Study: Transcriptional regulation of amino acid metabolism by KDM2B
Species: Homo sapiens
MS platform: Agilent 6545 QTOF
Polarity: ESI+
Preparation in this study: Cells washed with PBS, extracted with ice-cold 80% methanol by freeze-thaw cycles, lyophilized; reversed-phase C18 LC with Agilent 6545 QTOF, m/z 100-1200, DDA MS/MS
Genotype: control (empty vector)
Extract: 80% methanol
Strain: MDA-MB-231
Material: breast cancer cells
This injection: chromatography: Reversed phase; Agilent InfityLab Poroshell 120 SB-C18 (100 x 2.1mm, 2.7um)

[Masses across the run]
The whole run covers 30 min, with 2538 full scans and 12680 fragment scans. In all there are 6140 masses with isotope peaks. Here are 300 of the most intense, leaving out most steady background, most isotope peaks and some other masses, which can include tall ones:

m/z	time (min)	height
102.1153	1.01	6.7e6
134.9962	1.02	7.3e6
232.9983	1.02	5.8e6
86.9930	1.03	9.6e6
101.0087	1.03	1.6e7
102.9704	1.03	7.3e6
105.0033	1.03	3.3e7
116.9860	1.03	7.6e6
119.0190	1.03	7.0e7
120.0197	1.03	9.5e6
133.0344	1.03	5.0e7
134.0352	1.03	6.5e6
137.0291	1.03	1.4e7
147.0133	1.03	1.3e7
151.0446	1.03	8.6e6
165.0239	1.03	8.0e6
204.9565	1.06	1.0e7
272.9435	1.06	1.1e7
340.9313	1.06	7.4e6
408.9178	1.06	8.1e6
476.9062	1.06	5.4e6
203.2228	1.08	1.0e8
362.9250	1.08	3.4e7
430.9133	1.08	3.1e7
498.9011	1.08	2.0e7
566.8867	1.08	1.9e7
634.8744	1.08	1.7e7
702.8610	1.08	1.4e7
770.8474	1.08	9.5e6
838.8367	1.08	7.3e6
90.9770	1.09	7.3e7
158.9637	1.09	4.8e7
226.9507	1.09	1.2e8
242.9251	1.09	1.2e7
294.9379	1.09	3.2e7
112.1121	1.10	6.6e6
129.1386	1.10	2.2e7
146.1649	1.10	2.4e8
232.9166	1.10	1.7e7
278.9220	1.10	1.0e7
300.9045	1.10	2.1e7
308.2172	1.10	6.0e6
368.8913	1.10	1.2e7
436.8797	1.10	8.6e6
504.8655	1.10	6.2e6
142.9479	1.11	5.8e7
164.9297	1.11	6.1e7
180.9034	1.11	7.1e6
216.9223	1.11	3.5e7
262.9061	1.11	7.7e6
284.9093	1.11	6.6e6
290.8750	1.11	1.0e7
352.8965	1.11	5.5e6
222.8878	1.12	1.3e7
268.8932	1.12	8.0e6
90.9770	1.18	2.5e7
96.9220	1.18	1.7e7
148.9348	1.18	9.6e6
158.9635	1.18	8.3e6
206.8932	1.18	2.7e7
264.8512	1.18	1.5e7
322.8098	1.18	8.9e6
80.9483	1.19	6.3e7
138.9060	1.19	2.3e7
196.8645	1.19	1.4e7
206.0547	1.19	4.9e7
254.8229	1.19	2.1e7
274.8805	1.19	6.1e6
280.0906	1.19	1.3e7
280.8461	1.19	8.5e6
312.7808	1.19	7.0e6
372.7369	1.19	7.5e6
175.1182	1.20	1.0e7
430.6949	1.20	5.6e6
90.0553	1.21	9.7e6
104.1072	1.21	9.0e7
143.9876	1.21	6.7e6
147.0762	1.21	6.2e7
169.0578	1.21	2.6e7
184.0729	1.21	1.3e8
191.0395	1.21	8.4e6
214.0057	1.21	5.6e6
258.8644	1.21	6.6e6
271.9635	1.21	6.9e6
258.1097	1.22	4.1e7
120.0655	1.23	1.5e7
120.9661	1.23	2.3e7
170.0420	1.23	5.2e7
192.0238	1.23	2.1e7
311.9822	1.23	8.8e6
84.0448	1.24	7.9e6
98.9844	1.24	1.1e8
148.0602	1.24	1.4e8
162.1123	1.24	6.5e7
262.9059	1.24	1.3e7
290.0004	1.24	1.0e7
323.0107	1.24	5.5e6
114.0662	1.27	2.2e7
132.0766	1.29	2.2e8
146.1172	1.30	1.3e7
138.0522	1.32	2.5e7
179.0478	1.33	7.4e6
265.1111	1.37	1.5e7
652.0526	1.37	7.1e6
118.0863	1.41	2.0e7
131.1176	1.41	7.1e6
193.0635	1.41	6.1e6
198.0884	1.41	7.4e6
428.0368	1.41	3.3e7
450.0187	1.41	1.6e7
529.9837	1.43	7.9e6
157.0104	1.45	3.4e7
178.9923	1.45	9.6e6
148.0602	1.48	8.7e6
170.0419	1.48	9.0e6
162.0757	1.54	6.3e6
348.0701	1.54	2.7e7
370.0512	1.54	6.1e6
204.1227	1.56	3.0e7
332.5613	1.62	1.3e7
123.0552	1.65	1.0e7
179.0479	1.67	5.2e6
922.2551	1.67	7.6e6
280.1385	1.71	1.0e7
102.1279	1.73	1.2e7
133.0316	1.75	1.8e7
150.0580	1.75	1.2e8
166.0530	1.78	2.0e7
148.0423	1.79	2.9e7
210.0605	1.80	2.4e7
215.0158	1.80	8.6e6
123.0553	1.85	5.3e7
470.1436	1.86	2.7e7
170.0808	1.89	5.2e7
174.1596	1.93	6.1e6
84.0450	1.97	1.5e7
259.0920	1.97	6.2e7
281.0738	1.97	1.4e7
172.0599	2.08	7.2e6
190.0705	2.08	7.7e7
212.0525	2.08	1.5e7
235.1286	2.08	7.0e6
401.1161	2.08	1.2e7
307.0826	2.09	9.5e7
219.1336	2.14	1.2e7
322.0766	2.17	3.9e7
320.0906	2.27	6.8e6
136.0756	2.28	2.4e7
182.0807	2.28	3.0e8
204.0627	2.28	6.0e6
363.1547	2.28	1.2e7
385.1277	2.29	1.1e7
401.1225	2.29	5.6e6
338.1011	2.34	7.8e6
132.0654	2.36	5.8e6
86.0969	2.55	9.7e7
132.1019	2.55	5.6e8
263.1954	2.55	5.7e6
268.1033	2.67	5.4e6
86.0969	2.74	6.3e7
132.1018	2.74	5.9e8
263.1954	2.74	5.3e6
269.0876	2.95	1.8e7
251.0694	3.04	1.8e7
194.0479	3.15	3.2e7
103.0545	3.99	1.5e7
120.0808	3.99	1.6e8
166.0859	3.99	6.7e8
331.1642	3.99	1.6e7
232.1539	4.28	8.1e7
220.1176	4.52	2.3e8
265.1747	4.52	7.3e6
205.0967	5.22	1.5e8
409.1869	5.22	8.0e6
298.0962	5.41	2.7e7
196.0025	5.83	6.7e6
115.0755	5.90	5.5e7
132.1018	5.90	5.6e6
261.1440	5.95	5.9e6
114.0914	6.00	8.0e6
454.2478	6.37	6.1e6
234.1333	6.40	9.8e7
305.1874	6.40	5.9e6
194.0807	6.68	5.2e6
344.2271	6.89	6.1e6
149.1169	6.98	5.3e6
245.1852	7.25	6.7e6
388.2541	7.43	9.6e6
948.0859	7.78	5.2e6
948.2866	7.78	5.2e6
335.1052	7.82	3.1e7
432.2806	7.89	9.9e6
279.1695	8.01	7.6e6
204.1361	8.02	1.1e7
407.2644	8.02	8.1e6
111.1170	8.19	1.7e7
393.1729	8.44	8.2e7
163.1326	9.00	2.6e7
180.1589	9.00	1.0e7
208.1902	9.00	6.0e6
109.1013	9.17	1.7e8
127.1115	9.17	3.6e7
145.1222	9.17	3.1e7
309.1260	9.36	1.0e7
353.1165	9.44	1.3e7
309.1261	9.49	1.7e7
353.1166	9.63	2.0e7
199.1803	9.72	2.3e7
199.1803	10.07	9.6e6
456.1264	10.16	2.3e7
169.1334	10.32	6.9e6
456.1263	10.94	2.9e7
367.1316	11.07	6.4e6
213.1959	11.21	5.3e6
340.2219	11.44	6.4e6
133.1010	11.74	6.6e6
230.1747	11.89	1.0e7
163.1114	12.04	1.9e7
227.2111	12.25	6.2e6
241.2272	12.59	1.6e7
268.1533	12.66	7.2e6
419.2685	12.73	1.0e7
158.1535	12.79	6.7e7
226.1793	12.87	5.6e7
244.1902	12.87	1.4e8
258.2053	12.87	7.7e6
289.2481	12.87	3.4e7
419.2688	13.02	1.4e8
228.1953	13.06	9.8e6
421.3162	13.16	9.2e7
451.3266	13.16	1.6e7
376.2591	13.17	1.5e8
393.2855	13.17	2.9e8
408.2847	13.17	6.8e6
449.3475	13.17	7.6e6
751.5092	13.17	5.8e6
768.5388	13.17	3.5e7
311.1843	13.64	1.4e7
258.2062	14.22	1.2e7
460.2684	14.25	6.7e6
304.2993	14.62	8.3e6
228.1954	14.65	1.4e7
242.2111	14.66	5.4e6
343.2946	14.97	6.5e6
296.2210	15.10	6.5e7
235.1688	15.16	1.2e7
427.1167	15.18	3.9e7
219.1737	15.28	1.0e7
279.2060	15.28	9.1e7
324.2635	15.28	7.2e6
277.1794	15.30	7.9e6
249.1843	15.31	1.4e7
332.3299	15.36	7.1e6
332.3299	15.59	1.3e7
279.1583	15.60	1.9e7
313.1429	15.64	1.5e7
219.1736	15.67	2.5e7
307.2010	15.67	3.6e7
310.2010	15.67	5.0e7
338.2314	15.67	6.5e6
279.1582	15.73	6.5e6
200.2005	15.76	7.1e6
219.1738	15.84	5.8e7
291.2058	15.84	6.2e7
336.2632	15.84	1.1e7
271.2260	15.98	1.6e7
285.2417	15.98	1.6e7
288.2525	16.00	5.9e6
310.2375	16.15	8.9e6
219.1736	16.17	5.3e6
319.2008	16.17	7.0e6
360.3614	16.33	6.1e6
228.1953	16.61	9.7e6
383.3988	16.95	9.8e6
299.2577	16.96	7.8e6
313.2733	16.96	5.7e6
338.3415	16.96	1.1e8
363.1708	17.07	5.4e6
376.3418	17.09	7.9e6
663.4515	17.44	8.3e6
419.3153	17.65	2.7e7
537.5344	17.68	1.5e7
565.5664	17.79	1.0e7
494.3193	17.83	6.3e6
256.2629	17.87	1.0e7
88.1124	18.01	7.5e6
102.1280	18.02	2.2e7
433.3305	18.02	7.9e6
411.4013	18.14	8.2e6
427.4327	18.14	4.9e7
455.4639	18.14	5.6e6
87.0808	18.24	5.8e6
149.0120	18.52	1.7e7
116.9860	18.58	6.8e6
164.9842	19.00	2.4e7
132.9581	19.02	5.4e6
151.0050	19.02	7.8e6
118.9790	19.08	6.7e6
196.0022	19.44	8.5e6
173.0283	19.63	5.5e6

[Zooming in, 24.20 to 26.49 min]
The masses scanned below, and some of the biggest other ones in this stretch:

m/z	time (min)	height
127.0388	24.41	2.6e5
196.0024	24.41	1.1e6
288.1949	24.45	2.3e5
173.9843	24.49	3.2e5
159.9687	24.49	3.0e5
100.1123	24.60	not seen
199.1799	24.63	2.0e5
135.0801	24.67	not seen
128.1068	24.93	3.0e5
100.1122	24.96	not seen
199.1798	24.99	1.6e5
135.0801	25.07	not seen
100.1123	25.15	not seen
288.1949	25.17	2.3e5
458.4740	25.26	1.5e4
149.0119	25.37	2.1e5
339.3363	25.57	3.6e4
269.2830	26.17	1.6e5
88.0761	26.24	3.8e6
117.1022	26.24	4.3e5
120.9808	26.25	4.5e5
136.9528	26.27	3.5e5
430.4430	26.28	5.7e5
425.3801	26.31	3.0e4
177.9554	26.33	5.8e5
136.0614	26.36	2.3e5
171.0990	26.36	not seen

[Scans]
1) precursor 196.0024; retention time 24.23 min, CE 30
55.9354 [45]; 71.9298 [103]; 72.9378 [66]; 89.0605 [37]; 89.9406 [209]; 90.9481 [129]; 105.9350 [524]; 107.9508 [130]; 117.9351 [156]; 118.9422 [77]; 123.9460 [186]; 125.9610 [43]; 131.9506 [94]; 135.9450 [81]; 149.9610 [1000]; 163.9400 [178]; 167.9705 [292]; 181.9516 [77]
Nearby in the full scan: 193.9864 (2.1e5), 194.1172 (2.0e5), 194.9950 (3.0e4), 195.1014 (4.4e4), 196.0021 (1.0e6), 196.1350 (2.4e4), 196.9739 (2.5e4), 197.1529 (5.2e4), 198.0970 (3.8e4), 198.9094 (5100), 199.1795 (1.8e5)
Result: Reads as inorganic or metal-containing ion.

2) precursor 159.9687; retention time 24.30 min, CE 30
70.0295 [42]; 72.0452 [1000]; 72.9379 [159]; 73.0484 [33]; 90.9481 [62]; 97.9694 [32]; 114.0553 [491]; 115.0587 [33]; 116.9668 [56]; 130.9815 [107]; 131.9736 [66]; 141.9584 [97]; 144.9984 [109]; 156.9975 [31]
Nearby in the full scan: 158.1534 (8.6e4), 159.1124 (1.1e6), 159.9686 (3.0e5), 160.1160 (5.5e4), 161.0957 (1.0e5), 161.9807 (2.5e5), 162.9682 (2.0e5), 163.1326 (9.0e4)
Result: Reads as inorganic or metal-containing ion. This scan alone may not settle the call.

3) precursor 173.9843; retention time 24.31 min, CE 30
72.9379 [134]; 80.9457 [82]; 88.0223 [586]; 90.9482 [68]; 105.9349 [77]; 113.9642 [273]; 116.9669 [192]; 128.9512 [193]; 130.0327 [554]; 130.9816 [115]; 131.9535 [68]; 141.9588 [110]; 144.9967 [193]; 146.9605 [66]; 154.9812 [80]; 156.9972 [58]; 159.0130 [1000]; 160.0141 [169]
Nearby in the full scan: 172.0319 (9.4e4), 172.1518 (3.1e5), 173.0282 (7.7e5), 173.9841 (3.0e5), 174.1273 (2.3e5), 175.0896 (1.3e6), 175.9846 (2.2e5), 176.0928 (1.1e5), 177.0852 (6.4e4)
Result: Reads as inorganic or metal-containing ion.

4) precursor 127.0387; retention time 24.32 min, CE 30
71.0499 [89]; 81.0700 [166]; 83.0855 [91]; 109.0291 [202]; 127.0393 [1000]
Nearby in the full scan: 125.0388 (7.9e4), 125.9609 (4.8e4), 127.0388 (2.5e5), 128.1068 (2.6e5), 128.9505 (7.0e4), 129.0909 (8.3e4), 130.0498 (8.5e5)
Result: Ion formula C6H7O3+; adduct and structure open.
Fragment ions: m/z 127.0393 precursor; m/z 109.0291 C6H5O2+ (loss of H2O); m/z 71.0499 C4H7O+ (loss of C2O2)

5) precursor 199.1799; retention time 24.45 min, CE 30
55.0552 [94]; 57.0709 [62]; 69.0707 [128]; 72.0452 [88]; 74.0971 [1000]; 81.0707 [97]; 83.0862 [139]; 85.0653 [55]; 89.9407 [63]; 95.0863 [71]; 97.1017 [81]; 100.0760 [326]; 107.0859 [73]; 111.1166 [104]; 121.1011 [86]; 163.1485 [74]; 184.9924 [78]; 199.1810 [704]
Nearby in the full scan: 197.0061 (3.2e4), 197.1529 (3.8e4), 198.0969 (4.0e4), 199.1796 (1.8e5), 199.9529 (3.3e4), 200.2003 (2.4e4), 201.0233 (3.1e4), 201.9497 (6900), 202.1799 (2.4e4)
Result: Ion C11H23N2O+, likely [M+H]+ of C11H22N2O; structure open. Class: Organic carbonic acids and derivatives.
Structure candidates for C11H22N2O [M+H]+, most likely first: 3-cyclohexyl-1,1-diethylurea, CCN(CC)C(=O)NC1CCCCC1: 0.27; other: 0.73
Fragment ions: m/z 199.1810 precursor; m/z 121.1011 C9H13+; m/z 111.1166 C8H15+ (loss of C3H8N2O); m/z 107.0859 C8H11+; m/z 100.0760 C5H10NO+ (loss of C6H13N); m/z 97.1017 C7H13+ (loss of C4H10N2O); m/z 95.0863 C7H11+ (loss of C4H12N2O); m/z 85.0653 C5H9O+ (loss of C6H14N2); m/z 83.0862 C6H11+ (loss of C5H12N2O); m/z 81.0707 C6H9+ (loss of C5H14N2O); m/z 74.0971 C4H12N+ (loss of C7H11NO); m/z 72.0452 C3H6NO+ (loss of C8H17N); m/z 69.0707 C5H9+ (loss of C6H14N2O); m/z 57.0709 C4H9+ (loss of C7H14N2O); m/z 55.0552 C4H7+ (loss of C7H16N2O)

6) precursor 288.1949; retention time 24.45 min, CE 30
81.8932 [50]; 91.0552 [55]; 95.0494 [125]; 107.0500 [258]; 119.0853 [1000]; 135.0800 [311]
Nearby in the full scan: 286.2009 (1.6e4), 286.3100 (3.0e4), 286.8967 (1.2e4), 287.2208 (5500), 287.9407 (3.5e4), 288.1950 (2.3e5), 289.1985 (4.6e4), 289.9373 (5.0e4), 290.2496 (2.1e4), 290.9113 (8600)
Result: Ion C18H26NO2+, likely [M+NH4]+ of C18H22O2; structure open. Class: Benzene and substituted derivatives.
Structure candidates for C18H22O2 [M+NH4]+, most likely first: Dicumyl peroxide, CC(C)(OOC(C)(C)c1ccccc1)c1ccccc1: 0.10; other: 0.90
Fragment ions: m/z 135.0800 C9H11O+ (loss of C9H15NO); m/z 119.0853 C9H11+ (loss of C9H15NO2); m/z 107.0500 C7H7O+ (loss of C11H19NO); m/z 95.0494 C6H7O+ (loss of C12H19NO); m/z 91.0552 C7H7+ (loss of C11H19NO2)

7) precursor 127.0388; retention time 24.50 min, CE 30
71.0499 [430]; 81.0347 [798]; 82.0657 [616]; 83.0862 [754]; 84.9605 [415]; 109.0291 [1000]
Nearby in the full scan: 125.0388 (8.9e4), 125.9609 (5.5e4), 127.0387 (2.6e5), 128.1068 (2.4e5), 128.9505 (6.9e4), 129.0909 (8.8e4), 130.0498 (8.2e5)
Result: Ion formula C6H7O3+; adduct and structure open.
Fragment ions: m/z 109.0291 C6H5O2+ (loss of H2O); m/z 81.0347 C5H5O+ (loss of CH2O2); m/z 71.0499 C4H7O+ (loss of C2O2)

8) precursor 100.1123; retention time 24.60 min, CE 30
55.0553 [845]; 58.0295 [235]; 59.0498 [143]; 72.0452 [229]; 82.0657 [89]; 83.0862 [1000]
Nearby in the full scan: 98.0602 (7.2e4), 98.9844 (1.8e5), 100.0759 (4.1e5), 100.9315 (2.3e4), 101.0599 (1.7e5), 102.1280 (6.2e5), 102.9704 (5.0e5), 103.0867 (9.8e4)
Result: Ion formula C6H14N+; adduct and structure open.
Fragment ions: m/z 83.0862 C6H11+ (loss of NH3); m/z 55.0553 C4H7+ (loss of C2H7N)

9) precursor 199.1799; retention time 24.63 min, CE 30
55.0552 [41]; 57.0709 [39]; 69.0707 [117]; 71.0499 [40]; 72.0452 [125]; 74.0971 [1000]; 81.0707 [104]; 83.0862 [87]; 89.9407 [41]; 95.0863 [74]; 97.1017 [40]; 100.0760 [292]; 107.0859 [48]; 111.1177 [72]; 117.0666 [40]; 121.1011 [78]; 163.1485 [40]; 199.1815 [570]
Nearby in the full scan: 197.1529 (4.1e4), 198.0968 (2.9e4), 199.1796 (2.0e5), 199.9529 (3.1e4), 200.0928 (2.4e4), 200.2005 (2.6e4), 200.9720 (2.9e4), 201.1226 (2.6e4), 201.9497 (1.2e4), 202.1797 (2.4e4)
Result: Ion C11H23N2O+, likely [M+H]+ of C11H22N2O; structure open. Class: Organic carbonic acids and derivatives.
Structure candidates for C11H22N2O [M+H]+, most likely first: 3-cyclohexyl-1,1-diethylurea, CCN(CC)C(=O)NC1CCCCC1: 0.27; other: 0.73
Fragment ions: m/z 199.1815 precursor; m/z 121.1011 C9H13+; m/z 111.1177 C8H15+ (loss of C3H8N2O); m/z 107.0859 C8H11+; m/z 100.0760 C5H10NO+ (loss of C6H13N); m/z 97.1017 C7H13+ (loss of C4H10N2O); m/z 95.0863 C7H11+ (loss of C4H12N2O); m/z 83.0862 C6H11+ (loss of C5H12N2O); m/z 81.0707 C6H9+ (loss of C5H14N2O); m/z 74.0971 C4H12N+ (loss of C7H11NO); m/z 72.0452 C3H6NO+ (loss of C8H17N); m/z 69.0707 C5H9+ (loss of C6H14N2O); m/z 55.0552 C4H7+ (loss of C7H16N2O)

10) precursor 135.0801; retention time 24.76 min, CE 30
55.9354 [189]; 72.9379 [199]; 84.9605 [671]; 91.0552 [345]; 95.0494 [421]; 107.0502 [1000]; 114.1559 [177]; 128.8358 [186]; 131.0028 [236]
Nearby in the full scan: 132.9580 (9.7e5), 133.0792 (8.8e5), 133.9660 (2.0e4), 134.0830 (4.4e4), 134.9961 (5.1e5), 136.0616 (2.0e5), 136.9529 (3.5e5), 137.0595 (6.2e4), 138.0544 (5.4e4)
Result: Ion formula C9H11O+; adduct and structure open.
Fragment ions: m/z 107.0502 C7H7O+ (loss of C2H4); m/z 95.0494 C6H7O+ (loss of C3H4); m/z 91.0552 C7H7+ (loss of C2H4O)

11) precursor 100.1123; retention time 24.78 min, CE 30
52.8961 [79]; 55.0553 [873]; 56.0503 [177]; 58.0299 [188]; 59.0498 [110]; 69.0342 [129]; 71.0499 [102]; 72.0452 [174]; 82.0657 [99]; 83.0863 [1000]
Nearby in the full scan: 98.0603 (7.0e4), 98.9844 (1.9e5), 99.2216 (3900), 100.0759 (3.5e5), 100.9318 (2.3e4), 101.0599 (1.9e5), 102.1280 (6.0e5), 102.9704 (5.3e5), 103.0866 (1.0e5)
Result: Ion C6H14N+, likely [M+H]+ of C6H13N; structure open.
Structure candidates for C6H13N [M+H]+, most likely first: Cyclohexylamine, NC1CCCCC1: 0.43; other: 0.57
Fragment ions: m/z 83.0863 C6H11+ (loss of NH3); m/z 56.0503 C3H6N+ (loss of C3H8); m/z 55.0553 C4H7+ (loss of C2H7N)

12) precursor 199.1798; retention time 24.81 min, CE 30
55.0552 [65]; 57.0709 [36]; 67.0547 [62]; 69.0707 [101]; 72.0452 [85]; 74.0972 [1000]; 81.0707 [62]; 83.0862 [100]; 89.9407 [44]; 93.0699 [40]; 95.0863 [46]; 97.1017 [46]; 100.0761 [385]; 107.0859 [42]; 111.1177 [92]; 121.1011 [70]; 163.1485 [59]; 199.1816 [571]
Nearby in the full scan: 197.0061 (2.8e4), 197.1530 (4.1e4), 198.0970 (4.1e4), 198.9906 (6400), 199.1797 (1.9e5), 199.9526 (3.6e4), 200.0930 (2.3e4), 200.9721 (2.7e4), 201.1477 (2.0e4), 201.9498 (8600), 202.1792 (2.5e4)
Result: Ion C11H23N2O+, likely [M+H]+ of C11H22N2O; structure open.
Structure candidates for C11H22N2O [M+H]+, most likely first: 3-cyclohexyl-1,1-diethylurea, CCN(CC)C(=O)NC1CCCCC1: 0.27; other: 0.73
Fragment ions: m/z 199.1816 precursor; m/z 121.1011 C9H13+; m/z 111.1177 C8H15+ (loss of C3H8N2O); m/z 107.0859 C8H11+; m/z 100.0761 C5H10NO+ (loss of C6H13N); m/z 97.1017 C7H13+ (loss of C4H10N2O); m/z 95.0863 C7H11+ (loss of C4H12N2O); m/z 93.0699 C7H9+; m/z 83.0862 C6H11+ (loss of C5H12N2O); m/z 81.0707 C6H9+ (loss of C5H14N2O); m/z 74.0972 C4H12N+ (loss of C7H11NO); m/z 72.0452 C3H6NO+ (loss of C8H17N); m/z 69.0707 C5H9+ (loss of C6H14N2O); m/z 67.0547 C5H7+ (loss of C6H16N2O); m/z 55.0552 C4H7+ (loss of C7H16N2O)

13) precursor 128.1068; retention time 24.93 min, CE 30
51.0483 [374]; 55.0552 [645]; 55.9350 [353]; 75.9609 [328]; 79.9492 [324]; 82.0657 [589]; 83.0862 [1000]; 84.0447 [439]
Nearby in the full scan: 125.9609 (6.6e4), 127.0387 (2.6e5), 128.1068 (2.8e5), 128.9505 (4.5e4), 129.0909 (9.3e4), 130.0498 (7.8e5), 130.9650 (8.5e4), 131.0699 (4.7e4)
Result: Ion formula C7H14NO+; adduct and structure open.
Structure candidates for C7H13NO [M+H]+, most likely first: N-Cyclohexylformamide, O=CNC1CCCCC1: 0.29; Cyclohexanecarboxamide, NC(=O)C1CCCCC1: 0.03; other: 0.68
Fragment ions: m/z 84.0447 C4H6NO+ (loss of C3H8); m/z 83.0862 C6H11+ (loss of CH3NO); m/z 82.0657 C5H8N+ (loss of C2H6O); m/z 55.0552 C4H7+ (loss of C3H7NO)

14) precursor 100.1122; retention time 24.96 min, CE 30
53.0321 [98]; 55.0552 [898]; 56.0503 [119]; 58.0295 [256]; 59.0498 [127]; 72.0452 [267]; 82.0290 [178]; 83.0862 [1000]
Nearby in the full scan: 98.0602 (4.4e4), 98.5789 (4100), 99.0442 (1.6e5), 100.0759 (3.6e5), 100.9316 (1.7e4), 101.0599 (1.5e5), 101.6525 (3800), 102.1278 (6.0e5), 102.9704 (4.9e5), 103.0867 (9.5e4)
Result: Ion C6H14N+, likely [M+H]+ of C6H13N; structure open.
Structure candidates for C6H13N [M+H]+, most likely first: Cyclohexylamine, NC1CCCCC1: 0.43; other: 0.57
Fragment ions: m/z 83.0862 C6H11+ (loss of NH3); m/z 56.0503 C3H6N+ (loss of C3H8); m/z 55.0552 C4H7+ (loss of C2H7N)

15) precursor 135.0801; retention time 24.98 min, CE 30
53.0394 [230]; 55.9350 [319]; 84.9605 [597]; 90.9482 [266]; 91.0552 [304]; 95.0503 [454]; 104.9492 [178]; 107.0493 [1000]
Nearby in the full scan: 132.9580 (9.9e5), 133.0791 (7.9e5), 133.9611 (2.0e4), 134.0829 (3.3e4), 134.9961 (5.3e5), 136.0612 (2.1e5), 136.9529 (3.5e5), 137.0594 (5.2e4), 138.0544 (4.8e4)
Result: Ion formula C9H11O+; adduct and structure open.
Fragment ions: m/z 107.0493 C7H7O+ (loss of C2H4); m/z 95.0503 C6H7O+ (loss of C3H4); m/z 91.0552 C7H7+ (loss of C2H4O); m/z 53.0394 C4H5+ (loss of C5H6O)

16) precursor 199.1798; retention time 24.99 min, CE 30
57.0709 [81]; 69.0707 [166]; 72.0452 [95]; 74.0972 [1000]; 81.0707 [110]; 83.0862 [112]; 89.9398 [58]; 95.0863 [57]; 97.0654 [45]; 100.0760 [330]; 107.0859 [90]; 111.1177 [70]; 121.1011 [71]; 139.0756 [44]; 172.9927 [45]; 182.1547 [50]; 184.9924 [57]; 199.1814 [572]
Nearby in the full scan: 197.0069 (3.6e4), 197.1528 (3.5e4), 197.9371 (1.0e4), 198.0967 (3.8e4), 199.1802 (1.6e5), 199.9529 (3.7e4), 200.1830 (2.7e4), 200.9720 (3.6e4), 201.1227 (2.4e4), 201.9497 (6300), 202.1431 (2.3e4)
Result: Ion C11H23N2O+, likely [M+H]+ of C11H22N2O; structure open.
Structure candidates for C11H22N2O [M+H]+, most likely first: 3-cyclohexyl-1,1-diethylurea, CCN(CC)C(=O)NC1CCCCC1: 0.26; other: 0.74
Fragment ions: m/z 199.1814 precursor; m/z 182.1547 C11H20NO+ (loss of NH3); m/z 121.1011 C9H13+; m/z 111.1177 C8H15+ (loss of C3H8N2O); m/z 107.0859 C8H11+; m/z 100.0760 C5H10NO+ (loss of C6H13N); m/z 97.0654 C6H9O+ (loss of C5H14N2); m/z 95.0863 C7H11+ (loss of C4H12N2O); m/z 83.0862 C6H11+ (loss of C5H12N2O); m/z 81.0707 C6H9+ (loss of C5H14N2O); m/z 74.0972 C4H12N+ (loss of C7H11NO); m/z 72.0452 C3H6NO+ (loss of C8H17N); m/z 69.0707 C5H9+ (loss of C6H14N2O); m/z 57.0709 C4H9+ (loss of C7H14N2O)

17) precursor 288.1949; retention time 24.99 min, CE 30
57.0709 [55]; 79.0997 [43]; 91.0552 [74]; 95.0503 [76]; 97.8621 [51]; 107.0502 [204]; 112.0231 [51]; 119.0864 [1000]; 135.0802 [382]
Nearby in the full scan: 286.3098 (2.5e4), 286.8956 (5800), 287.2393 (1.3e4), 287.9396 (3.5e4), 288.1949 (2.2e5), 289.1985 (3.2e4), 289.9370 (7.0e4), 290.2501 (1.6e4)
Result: Ion C18H26NO2+, likely [M+NH4]+ of C18H22O2; structure open. Class: Benzene and substituted derivatives.
Structure candidates for C18H22O2 [M+NH4]+, most likely first: Dicumyl peroxide, CC(C)(OOC(C)(C)c1ccccc1)c1ccccc1: 0.10; other: 0.90
Fragment ions: m/z 135.0802 C9H11O+ (loss of C9H15NO); m/z 119.0864 C9H11+ (loss of C9H15NO2); m/z 107.0502 C7H7O+ (loss of C11H19NO); m/z 95.0503 C6H7O+ (loss of C12H19NO); m/z 91.0552 C7H7+ (loss of C11H19NO2); m/z 57.0709 C4H9+

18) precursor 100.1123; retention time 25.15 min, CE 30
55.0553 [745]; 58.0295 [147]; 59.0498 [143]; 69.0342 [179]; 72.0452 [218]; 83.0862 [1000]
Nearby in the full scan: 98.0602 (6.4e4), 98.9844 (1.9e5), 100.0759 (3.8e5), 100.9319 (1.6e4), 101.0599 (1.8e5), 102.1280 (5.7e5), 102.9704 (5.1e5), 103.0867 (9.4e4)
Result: Ion formula C6H14N+; adduct and structure open.
Fragment ions: m/z 83.0862 C6H11+ (loss of NH3); m/z 55.0553 C4H7+ (loss of C2H7N)

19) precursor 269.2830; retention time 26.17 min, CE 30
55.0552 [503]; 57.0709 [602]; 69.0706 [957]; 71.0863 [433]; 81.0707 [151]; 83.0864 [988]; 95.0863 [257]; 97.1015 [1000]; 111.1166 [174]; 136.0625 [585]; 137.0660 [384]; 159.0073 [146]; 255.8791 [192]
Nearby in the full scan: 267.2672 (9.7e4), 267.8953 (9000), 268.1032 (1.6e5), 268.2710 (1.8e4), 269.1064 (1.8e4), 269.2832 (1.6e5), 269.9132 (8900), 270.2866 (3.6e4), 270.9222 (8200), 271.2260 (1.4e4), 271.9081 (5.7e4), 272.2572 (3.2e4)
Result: Tentatively the lipid FOH 18:1 (C18H36O, [M+H]+).
Fragment ions: m/z 111.1166 C8H15+ (loss of C10H22O); m/z 97.1015 C7H13+ (loss of C11H24O); m/z 95.0863 C7H11+; m/z 83.0864 C6H11+ (loss of C12H26O); m/z 81.0707 C6H9+; m/z 71.0863 C5H11+ (loss of C13H26O); m/z 69.0706 C5H9+; m/z 57.0709 C4H9+; m/z 55.0552 C4H7+

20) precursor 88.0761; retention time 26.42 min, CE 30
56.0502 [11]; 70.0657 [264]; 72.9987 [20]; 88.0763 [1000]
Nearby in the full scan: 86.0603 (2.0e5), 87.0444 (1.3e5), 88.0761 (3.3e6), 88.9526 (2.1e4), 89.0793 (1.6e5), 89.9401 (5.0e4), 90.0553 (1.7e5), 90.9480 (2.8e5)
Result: Ion formula C4H10NO+; adduct and structure open.
Structure candidates, most likely first: Diethanolamine, OCCNCCO as [M+H-H2O]+: 0.28; 1,2-dimethylaziridin-2-ol, CN1CC1(C)O as [M+H]+: 0.05; 2-(1-Aziridinyl)ethanol, OCCN1CC1 as [M+H]+: 0.04; other: 0.63
Fragment ions: m/z 88.0763 precursor; m/z 70.0657 C4H8N+ (loss of H2O); m/z 56.0502 C3H6N+ (loss of CH4O)

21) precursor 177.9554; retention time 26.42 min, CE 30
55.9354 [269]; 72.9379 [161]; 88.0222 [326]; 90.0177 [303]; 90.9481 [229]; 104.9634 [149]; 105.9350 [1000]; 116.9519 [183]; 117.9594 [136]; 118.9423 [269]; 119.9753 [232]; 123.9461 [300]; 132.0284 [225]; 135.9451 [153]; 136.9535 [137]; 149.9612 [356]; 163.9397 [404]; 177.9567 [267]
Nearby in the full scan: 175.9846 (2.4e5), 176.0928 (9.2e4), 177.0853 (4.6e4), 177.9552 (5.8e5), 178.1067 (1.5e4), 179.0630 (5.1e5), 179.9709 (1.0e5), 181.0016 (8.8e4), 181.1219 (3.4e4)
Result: Reads as inorganic or metal-containing ion.

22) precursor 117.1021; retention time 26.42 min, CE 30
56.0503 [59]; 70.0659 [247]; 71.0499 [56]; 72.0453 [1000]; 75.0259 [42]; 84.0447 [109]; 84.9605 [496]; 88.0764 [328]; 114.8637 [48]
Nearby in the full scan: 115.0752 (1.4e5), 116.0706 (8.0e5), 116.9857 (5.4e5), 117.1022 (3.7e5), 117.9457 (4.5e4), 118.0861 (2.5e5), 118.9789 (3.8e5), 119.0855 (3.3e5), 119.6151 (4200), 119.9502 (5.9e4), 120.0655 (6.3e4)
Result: Ion C5H13N2O+, likely [M+H]+ of C5H12N2O; structure open. The spectrum may be mixed.
Structure candidates for C5H12N2O [M+H]+, most likely first: Tetramethylurea, CN(C)C(=O)N(C)C: 0.56; other: 0.44
Fragment ions: m/z 88.0764 C4H10NO+ (loss of CH3N); m/z 72.0453 C3H6NO+ (loss of C2H7N); m/z 71.0499 C4H7O+ (loss of CH6N2); m/z 70.0659 C4H8N+ (loss of CH5NO); m/z 56.0503 C3H6N+ (loss of C2H7NO)

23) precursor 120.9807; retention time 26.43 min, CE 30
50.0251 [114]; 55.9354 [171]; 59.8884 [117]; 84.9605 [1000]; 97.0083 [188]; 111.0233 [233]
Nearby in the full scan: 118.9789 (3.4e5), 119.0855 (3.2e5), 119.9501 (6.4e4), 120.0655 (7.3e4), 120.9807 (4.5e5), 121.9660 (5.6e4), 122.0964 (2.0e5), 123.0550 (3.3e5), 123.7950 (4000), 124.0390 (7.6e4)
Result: Reads as inorganic or metal-containing ion. This scan alone may not settle the call.

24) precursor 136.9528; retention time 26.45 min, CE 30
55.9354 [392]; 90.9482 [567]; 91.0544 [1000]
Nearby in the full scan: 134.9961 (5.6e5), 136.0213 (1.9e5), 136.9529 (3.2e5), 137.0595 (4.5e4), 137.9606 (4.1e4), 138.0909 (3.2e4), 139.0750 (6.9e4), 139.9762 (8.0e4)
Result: Reads as inorganic or metal-containing ion.

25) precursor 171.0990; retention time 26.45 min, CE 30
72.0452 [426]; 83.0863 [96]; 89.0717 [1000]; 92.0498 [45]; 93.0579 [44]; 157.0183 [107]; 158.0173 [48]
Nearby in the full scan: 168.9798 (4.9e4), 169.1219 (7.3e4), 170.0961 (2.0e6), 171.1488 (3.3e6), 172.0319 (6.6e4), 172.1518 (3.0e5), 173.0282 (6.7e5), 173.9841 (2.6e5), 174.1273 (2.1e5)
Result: Tentative composition C12H12N+. The selected precursor is its M+1 isotope peak.

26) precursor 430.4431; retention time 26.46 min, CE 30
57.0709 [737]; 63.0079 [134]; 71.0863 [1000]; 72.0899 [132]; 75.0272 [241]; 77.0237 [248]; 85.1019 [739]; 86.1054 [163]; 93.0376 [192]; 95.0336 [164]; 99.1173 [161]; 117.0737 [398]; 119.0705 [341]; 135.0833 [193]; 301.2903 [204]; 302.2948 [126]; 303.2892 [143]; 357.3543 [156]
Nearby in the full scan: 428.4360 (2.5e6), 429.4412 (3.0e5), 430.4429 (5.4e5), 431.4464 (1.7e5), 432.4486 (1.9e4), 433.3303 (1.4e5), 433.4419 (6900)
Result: Small ions: 119.0705 C5H11O3+, 99.1173 C7H15+, 85.1019 C6H13+, 77.0237 C2H5O3+.

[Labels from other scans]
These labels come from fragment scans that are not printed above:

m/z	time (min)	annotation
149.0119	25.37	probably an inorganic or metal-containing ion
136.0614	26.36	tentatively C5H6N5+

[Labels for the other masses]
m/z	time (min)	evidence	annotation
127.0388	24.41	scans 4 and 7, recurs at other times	C6H7O3+ (perhaps background, or a peak's tail)
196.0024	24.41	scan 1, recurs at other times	probably an inorganic or metal-containing ion (perhaps background, or a peak's tail)
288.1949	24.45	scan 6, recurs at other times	probably C18H22O2 [M+NH4]+ (perhaps background, or a peak's tail)
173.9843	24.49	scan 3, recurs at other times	probably an inorganic or metal-containing ion (perhaps background, or a peak's tail)
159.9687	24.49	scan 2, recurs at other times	probably an inorganic or metal-containing ion (perhaps background, or a peak's tail)
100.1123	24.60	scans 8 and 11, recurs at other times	probably C6H13N [M+H]+ (not in the survey scan, so doubtful) (perhaps background, or a peak's tail)
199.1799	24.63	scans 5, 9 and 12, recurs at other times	probably C11H22N2O [M+H]+ (perhaps background, or a peak's tail)
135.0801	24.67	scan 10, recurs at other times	C9H11O+ (not in the survey scan, so doubtful) (perhaps background, or a peak's tail)
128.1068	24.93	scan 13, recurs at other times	C7H14NO+ (perhaps background, or a peak's tail)
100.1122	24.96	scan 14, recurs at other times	probably C6H13N [M+H]+ (not in the survey scan, so doubtful) (perhaps background, or a peak's tail)
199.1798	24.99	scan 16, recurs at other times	probably C11H22N2O [M+H]+ (perhaps background, or a peak's tail)
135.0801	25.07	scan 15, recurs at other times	C9H11O+ (not in the survey scan, so doubtful) (perhaps background, or a peak's tail)
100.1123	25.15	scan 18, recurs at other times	C6H14N+ (not in the survey scan, so doubtful) (perhaps background, or a peak's tail)
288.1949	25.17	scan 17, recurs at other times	probably C18H22O2 [M+NH4]+ (perhaps background, or a peak's tail)
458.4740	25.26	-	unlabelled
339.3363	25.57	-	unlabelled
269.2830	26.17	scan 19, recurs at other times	tentatively FOH 18:1, C18H36O [M+H]+ (perhaps background, or a peak's tail)
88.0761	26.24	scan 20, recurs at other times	C4H10NO+ (perhaps background, or a peak's tail)
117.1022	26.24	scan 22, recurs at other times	probably C5H12N2O [M+H]+ (the spectrum may be mixed) (perhaps background, or a peak's tail)
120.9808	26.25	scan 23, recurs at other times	probably an inorganic or metal-containing ion (perhaps background, or a peak's tail)
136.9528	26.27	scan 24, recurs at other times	probably an inorganic or metal-containing ion (perhaps background, or a peak's tail)
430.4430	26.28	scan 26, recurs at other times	unlabelled (perhaps background, or a peak's tail)
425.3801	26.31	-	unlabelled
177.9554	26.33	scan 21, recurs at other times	probably an inorganic or metal-containing ion (perhaps background, or a peak's tail)
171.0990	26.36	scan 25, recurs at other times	perhaps an isotope peak of C12H12N+ (not in the survey scan, so doubtful) (perhaps background, or a peak's tail)